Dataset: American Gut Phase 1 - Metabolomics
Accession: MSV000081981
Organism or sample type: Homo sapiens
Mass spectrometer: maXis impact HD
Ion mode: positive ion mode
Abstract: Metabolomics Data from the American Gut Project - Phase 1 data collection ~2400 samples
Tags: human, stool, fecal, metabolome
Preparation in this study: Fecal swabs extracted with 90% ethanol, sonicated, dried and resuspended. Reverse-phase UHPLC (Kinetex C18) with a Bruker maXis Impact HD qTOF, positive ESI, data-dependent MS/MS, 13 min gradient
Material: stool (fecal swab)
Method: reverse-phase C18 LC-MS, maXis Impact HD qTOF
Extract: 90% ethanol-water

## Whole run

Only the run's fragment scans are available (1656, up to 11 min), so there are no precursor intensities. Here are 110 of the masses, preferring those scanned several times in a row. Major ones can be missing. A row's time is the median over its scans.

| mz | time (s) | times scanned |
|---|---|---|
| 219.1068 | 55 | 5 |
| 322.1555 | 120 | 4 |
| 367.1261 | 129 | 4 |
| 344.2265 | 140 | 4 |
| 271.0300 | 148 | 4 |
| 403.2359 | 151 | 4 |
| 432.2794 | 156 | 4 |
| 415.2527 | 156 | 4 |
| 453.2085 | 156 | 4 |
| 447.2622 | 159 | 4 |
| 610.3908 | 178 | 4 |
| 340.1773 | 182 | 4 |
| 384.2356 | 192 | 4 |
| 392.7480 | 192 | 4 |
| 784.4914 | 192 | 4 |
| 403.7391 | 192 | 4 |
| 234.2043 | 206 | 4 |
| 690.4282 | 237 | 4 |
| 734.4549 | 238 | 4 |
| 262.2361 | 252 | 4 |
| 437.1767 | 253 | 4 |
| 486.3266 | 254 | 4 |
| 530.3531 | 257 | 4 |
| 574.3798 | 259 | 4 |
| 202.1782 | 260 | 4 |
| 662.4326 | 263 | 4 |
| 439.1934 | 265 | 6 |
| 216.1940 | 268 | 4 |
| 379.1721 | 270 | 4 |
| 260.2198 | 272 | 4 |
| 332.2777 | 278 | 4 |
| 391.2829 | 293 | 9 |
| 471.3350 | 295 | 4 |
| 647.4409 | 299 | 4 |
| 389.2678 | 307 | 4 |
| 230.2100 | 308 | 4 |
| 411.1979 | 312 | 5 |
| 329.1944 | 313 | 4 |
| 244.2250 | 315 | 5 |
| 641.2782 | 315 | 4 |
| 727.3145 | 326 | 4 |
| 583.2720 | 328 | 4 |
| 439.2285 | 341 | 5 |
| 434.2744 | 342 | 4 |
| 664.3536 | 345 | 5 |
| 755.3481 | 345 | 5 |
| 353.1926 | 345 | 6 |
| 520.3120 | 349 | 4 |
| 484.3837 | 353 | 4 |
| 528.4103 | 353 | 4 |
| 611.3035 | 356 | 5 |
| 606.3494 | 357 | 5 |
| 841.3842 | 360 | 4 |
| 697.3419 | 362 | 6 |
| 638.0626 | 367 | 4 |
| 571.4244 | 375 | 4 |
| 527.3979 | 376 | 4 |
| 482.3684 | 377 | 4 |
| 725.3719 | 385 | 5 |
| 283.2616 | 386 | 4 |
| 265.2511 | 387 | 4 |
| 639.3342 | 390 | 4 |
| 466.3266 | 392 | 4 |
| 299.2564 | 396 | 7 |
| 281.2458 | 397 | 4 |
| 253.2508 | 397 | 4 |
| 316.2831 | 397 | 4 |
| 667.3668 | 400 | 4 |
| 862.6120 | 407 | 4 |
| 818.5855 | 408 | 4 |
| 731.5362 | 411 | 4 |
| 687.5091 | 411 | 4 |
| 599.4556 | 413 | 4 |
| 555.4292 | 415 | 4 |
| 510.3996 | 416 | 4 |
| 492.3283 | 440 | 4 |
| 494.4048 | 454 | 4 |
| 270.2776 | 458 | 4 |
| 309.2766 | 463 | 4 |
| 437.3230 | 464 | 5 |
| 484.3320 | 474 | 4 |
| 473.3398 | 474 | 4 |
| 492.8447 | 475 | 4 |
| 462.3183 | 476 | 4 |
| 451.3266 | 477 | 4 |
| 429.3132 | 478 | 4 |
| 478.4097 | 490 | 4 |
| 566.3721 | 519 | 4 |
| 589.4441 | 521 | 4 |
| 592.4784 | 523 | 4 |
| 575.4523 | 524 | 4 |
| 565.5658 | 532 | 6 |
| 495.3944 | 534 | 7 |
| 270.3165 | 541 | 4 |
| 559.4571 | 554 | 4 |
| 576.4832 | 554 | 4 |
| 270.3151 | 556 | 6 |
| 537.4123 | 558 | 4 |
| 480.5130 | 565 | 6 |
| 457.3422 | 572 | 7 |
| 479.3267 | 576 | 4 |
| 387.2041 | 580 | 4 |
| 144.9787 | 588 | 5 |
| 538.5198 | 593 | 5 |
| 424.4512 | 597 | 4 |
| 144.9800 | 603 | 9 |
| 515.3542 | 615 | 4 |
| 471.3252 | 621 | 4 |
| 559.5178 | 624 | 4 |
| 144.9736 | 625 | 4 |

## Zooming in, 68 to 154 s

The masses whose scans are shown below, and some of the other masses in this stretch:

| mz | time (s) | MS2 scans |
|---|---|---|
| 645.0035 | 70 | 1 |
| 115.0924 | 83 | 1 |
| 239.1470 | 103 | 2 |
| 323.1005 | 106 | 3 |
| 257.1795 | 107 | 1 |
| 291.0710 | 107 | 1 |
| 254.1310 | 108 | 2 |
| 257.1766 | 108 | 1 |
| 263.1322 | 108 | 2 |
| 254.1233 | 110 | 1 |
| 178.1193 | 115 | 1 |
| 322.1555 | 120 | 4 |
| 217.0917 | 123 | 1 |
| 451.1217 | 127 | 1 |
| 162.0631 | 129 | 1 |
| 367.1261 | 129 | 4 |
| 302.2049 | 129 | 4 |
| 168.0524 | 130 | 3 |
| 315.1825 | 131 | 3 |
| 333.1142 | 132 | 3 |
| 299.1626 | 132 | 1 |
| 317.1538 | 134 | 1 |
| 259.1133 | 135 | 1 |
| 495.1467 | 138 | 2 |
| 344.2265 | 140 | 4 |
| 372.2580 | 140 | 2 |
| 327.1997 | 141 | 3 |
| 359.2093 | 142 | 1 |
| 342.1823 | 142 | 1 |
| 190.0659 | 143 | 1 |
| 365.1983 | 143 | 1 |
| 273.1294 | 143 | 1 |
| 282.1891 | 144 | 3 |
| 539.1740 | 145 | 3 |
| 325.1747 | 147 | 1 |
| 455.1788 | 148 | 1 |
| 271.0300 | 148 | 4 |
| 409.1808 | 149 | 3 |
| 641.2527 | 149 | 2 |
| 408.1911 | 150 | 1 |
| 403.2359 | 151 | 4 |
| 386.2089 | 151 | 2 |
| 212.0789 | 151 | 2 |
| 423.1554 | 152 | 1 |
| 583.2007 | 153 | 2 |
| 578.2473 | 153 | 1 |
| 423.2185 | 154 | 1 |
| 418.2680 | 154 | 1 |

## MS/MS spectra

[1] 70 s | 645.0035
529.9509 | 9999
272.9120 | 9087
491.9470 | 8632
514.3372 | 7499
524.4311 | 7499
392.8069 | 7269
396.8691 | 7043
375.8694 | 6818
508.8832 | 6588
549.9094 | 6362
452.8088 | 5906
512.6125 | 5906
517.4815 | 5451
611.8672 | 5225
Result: Reads as inorganic or metal-containing ion.

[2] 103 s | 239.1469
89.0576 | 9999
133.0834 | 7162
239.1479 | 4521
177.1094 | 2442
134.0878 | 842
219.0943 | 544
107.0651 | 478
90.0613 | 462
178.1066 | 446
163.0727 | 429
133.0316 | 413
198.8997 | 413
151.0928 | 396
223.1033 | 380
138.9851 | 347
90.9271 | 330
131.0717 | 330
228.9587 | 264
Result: Best ion formula, uncertain: C13H20NO3+. What was isolated is the M+1 isotope of that ion.

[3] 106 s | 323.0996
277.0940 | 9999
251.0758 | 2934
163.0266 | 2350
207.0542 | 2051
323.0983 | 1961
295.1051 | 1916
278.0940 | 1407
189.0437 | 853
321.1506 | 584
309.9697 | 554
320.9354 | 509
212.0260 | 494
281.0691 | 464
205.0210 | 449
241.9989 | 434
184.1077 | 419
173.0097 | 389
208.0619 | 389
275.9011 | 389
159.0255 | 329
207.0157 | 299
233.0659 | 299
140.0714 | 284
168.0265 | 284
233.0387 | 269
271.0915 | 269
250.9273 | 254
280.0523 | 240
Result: Reads as metal adduct ion.

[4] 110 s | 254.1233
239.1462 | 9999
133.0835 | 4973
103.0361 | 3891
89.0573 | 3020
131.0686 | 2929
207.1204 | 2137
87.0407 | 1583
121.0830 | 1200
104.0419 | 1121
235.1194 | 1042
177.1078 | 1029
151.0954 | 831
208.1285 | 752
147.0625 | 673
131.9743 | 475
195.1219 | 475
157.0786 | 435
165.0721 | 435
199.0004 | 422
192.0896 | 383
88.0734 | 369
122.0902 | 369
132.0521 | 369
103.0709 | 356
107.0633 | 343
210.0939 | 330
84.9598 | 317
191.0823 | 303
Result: Best ion formula, uncertain: C9H20NO7+. The call may need more than this one scan. Some main peaks are unassigned, so the spectrum may be mixed.

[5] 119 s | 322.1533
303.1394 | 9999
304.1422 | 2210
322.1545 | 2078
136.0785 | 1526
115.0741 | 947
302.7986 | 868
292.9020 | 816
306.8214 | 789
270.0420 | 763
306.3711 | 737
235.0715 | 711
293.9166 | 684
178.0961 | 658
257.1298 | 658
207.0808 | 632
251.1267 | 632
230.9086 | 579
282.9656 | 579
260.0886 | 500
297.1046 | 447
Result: Best ion formula, uncertain: C19H20N3O2+. A better scan would help confirm this.

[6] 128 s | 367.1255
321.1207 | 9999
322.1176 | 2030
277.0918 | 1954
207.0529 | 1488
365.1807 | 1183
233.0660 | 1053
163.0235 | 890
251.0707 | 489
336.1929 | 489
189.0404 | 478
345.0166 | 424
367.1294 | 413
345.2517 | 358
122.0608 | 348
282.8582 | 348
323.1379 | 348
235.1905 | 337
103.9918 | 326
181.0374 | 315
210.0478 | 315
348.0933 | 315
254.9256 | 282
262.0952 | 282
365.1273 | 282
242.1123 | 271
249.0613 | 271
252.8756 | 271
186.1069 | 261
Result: Best ion formula, uncertain: C18H18F3N2O3+.
Ranked candidates for C18H17F3N2O3 [M+H]+: Ridogrel, O=C(O)CCCCON=C(c1cccnc1)c1cccc(C(F)(F)F)c1 24%; not listed 76%
Annotated peaks: m/z 367.1294 C18H18F3N2O3+ precursor; m/z 321.1207 C17H16F3N2O+ (CH2O2 lost); m/z 233.0660 C10H10F3NO2+•

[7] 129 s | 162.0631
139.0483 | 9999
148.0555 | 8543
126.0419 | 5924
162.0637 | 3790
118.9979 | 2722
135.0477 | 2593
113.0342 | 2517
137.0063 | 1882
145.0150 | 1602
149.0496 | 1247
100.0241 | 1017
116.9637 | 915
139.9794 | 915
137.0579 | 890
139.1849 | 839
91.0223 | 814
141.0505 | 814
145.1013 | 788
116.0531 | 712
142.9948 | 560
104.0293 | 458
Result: Neutral losses: 2 H2O to 126.0419. No formula scored well. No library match.

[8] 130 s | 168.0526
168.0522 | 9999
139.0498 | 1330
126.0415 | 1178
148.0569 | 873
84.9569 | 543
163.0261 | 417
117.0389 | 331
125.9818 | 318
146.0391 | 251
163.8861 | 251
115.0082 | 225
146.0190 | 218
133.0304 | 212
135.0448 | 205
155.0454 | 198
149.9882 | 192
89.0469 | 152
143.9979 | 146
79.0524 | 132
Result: Neutral losses: C2H2O to 126.0415. Fragments with one fitting formula: 139.0498 C6H7N2O2+. No formula scored well. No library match.

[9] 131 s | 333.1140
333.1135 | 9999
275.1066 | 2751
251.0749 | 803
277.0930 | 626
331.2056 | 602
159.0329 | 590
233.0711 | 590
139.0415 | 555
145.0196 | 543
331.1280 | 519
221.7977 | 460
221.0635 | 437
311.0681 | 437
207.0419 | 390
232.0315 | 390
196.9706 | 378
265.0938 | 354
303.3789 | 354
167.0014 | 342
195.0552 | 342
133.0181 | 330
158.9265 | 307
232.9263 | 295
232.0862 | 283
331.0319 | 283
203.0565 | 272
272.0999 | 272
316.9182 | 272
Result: Best ion formula, uncertain: C12H22NaO9+. A better scan would help confirm this.

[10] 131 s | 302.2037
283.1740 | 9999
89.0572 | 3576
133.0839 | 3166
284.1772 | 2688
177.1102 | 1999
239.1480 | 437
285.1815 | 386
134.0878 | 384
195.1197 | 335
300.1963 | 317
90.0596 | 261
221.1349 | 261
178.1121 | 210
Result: Probably not a sample metabolite as such: magnesium adduct ion, MgC16H31O2Na+.

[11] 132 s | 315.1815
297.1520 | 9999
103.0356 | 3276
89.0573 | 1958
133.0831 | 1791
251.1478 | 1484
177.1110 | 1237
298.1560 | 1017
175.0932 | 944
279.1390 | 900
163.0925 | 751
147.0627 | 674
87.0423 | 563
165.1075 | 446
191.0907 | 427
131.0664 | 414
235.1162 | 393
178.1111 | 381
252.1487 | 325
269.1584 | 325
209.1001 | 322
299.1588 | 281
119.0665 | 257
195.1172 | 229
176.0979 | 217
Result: Probably not a sample metabolite as such: magnesium adduct ion, MgC15H31O3S+.

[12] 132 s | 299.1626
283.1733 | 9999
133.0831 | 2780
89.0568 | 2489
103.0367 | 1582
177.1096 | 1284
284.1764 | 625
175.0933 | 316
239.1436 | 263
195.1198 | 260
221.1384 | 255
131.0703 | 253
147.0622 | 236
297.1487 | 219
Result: Best ion formula, uncertain: C19H23O3+. A better scan would help confirm this. Some main peaks are unassigned, so the spectrum may be mixed.

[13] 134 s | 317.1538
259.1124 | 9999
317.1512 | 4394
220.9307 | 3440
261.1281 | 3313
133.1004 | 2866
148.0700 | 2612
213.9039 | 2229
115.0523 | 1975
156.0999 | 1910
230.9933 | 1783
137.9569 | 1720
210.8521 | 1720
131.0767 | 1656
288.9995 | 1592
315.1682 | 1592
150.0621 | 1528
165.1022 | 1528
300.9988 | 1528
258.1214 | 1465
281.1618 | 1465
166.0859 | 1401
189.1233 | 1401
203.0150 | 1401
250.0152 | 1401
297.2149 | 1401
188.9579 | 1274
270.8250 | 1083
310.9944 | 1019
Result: Fragments with one fitting formula: 165.1022 C9H13N2O+, 133.1004 C10H13+. No formula scored well. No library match.

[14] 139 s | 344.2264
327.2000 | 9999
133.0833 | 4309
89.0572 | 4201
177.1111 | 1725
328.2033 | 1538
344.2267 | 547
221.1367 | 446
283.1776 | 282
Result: [M+NH4]+ of C14H30O8, probably heptaethylene glycol, OCCOCCOCCOCCOCCOCCOCCO. A better scan would help confirm this.
Ranked candidates for C14H30O8 [M+NH4]+: heptaethylene glycol, OCCOCCOCCOCCOCCOCCOCCO 89%; not listed 11%
Annotated peaks: m/z 344.2267 C14H34NO8+ precursor; m/z 327.2000 C14H31O8+ (NH3 lost)

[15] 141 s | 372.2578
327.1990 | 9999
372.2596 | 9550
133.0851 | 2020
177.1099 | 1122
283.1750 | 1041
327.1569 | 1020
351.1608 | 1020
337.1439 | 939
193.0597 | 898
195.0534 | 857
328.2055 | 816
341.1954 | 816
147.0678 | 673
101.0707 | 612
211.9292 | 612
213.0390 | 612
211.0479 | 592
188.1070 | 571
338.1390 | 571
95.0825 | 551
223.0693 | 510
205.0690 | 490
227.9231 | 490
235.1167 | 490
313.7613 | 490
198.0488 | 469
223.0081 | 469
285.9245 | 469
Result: Neutral losses: C2H7N to 327.1990. Fragments with one fitting formula: 101.0707 C4H9N2O+. No formula scored well. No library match.

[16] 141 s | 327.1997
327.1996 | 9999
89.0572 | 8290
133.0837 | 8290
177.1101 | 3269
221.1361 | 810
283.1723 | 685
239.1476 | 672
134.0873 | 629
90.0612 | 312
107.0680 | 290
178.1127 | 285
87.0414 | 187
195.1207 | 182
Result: Appears at about the same time as scan 14, and together they fit one molecule, C14H30O8, as [M+NH4]+ there and [M+H]+ here. The ion is then C14H31O8+.

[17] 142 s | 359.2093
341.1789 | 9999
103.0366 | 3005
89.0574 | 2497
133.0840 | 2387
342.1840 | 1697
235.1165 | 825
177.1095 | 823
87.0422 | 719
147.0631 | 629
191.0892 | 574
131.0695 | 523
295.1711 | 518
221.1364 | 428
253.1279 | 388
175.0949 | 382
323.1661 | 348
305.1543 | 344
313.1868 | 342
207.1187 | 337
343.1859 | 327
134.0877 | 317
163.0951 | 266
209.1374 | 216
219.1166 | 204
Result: Probably not a sample metabolite as such: magnesium adduct ion, MgC17H35O4S+.

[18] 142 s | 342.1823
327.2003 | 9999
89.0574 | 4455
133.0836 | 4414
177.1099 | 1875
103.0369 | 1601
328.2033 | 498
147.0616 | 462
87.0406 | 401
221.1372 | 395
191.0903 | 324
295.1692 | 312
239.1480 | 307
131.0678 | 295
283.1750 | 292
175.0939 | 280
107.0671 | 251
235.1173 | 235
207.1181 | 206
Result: Probably not a sample metabolite as such: magnesium adduct ion, MgC18H28N3S+.

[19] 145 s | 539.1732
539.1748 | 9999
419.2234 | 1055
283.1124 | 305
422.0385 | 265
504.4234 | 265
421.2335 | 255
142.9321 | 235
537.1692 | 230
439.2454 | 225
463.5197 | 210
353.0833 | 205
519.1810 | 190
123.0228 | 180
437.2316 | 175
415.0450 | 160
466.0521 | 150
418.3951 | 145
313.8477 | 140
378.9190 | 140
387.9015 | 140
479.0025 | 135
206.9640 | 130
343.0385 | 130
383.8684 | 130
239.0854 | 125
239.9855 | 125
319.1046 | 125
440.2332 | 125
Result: Best ion formula, uncertain: C23H32NaO13+.

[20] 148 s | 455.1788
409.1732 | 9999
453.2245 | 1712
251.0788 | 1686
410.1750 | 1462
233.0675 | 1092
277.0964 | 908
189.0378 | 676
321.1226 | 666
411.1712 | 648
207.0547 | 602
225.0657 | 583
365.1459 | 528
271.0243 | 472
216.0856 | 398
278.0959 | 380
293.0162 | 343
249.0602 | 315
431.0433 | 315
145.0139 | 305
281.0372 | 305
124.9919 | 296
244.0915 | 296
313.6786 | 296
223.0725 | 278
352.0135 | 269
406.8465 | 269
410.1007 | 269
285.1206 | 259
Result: Reads as metal adduct ion.

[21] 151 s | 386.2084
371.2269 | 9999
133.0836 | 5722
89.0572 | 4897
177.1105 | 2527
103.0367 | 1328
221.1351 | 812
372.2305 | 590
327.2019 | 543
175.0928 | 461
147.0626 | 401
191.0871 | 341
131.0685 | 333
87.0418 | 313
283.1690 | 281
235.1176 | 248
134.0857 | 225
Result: Probably not a sample metabolite as such: magnesium adduct ion, MgC13H34N2O9+.

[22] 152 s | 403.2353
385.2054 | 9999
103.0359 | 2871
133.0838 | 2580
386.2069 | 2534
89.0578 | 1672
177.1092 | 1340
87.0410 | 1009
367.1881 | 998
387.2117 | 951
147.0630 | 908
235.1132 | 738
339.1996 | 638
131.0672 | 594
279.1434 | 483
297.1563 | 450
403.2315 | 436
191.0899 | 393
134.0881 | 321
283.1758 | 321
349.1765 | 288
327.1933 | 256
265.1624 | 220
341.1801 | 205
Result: Probably not a sample metabolite as such: magnesium adduct ion, MgC14H36N4O6Na+.

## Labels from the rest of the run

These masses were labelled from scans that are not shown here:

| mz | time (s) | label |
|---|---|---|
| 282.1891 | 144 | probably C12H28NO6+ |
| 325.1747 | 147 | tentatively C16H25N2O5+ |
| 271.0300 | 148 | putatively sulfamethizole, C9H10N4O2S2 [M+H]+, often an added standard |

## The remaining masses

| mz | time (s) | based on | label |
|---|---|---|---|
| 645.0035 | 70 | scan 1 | probably an inorganic or metal-containing ion |
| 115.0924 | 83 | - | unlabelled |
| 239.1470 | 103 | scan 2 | perhaps an isotope peak of C13H20NO3+ |
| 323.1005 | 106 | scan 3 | probably a metal adduct ion |
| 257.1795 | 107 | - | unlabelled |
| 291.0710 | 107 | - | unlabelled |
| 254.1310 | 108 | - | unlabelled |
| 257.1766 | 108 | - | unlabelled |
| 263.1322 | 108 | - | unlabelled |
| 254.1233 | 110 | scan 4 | tentatively C9H20NO7+ (the spectrum may be mixed) |
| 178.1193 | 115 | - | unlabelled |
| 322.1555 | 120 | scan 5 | tentatively C19H20N3O2+ |
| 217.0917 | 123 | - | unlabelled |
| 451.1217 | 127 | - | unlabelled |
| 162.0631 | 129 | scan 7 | unlabelled |
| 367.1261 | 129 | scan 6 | tentatively C18H18F3N2O3+ |
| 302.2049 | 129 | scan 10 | probably a magnesium adduct ion |
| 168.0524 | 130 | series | likely a PEG-type polymer or detergent, in a series with steps of C2H4O |
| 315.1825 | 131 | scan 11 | probably a magnesium adduct ion, in a PEG-type series, so probably a contaminant |
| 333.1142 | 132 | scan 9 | tentatively C12H22NaO9+ |
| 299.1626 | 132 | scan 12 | tentatively C19H23O3+ (the spectrum may be mixed) |
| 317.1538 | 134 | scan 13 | unlabelled |
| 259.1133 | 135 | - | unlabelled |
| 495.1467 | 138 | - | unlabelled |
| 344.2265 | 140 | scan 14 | likely heptaethylene glycol, C14H30O8 [M+NH4]+, usually a lab contaminant |
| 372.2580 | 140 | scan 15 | unlabelled |
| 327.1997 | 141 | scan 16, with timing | probably [M+H]+ of the molecule that gives 344.2265 (likely heptaethylene glycol), usually a lab contaminant |
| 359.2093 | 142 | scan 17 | probably a magnesium adduct ion, in a PEG-type series, so probably a contaminant |
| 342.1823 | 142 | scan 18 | probably a magnesium adduct ion, in a PEG-type series, so probably a contaminant |
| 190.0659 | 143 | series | likely a PEG-type polymer or detergent, in a series with steps of C2H4O |
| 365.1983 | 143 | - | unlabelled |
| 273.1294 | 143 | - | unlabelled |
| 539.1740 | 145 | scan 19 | tentatively C23H32NaO13+ |
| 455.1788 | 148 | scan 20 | probably a metal adduct ion |
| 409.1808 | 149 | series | likely a PEG-type polymer or detergent, in a series with steps of C2H4O |
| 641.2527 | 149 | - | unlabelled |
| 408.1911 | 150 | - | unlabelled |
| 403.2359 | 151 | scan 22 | probably a magnesium adduct ion, in a PEG-type series, so probably a contaminant |
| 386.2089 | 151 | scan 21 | probably a magnesium adduct ion, in a PEG-type series, so probably a contaminant |
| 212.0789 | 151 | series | likely a PEG-type polymer or detergent, in a series with steps of C2H4O |
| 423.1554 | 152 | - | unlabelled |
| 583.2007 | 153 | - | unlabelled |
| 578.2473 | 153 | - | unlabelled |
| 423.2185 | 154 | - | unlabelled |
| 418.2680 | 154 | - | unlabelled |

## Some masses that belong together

- At 140 s, 2 masses probably come from one molecule, likely heptaethylene glycol (C14H30O8), usually a lab contaminant: 344.2265 [M+NH4]+ and 327.1997 [M+H]+.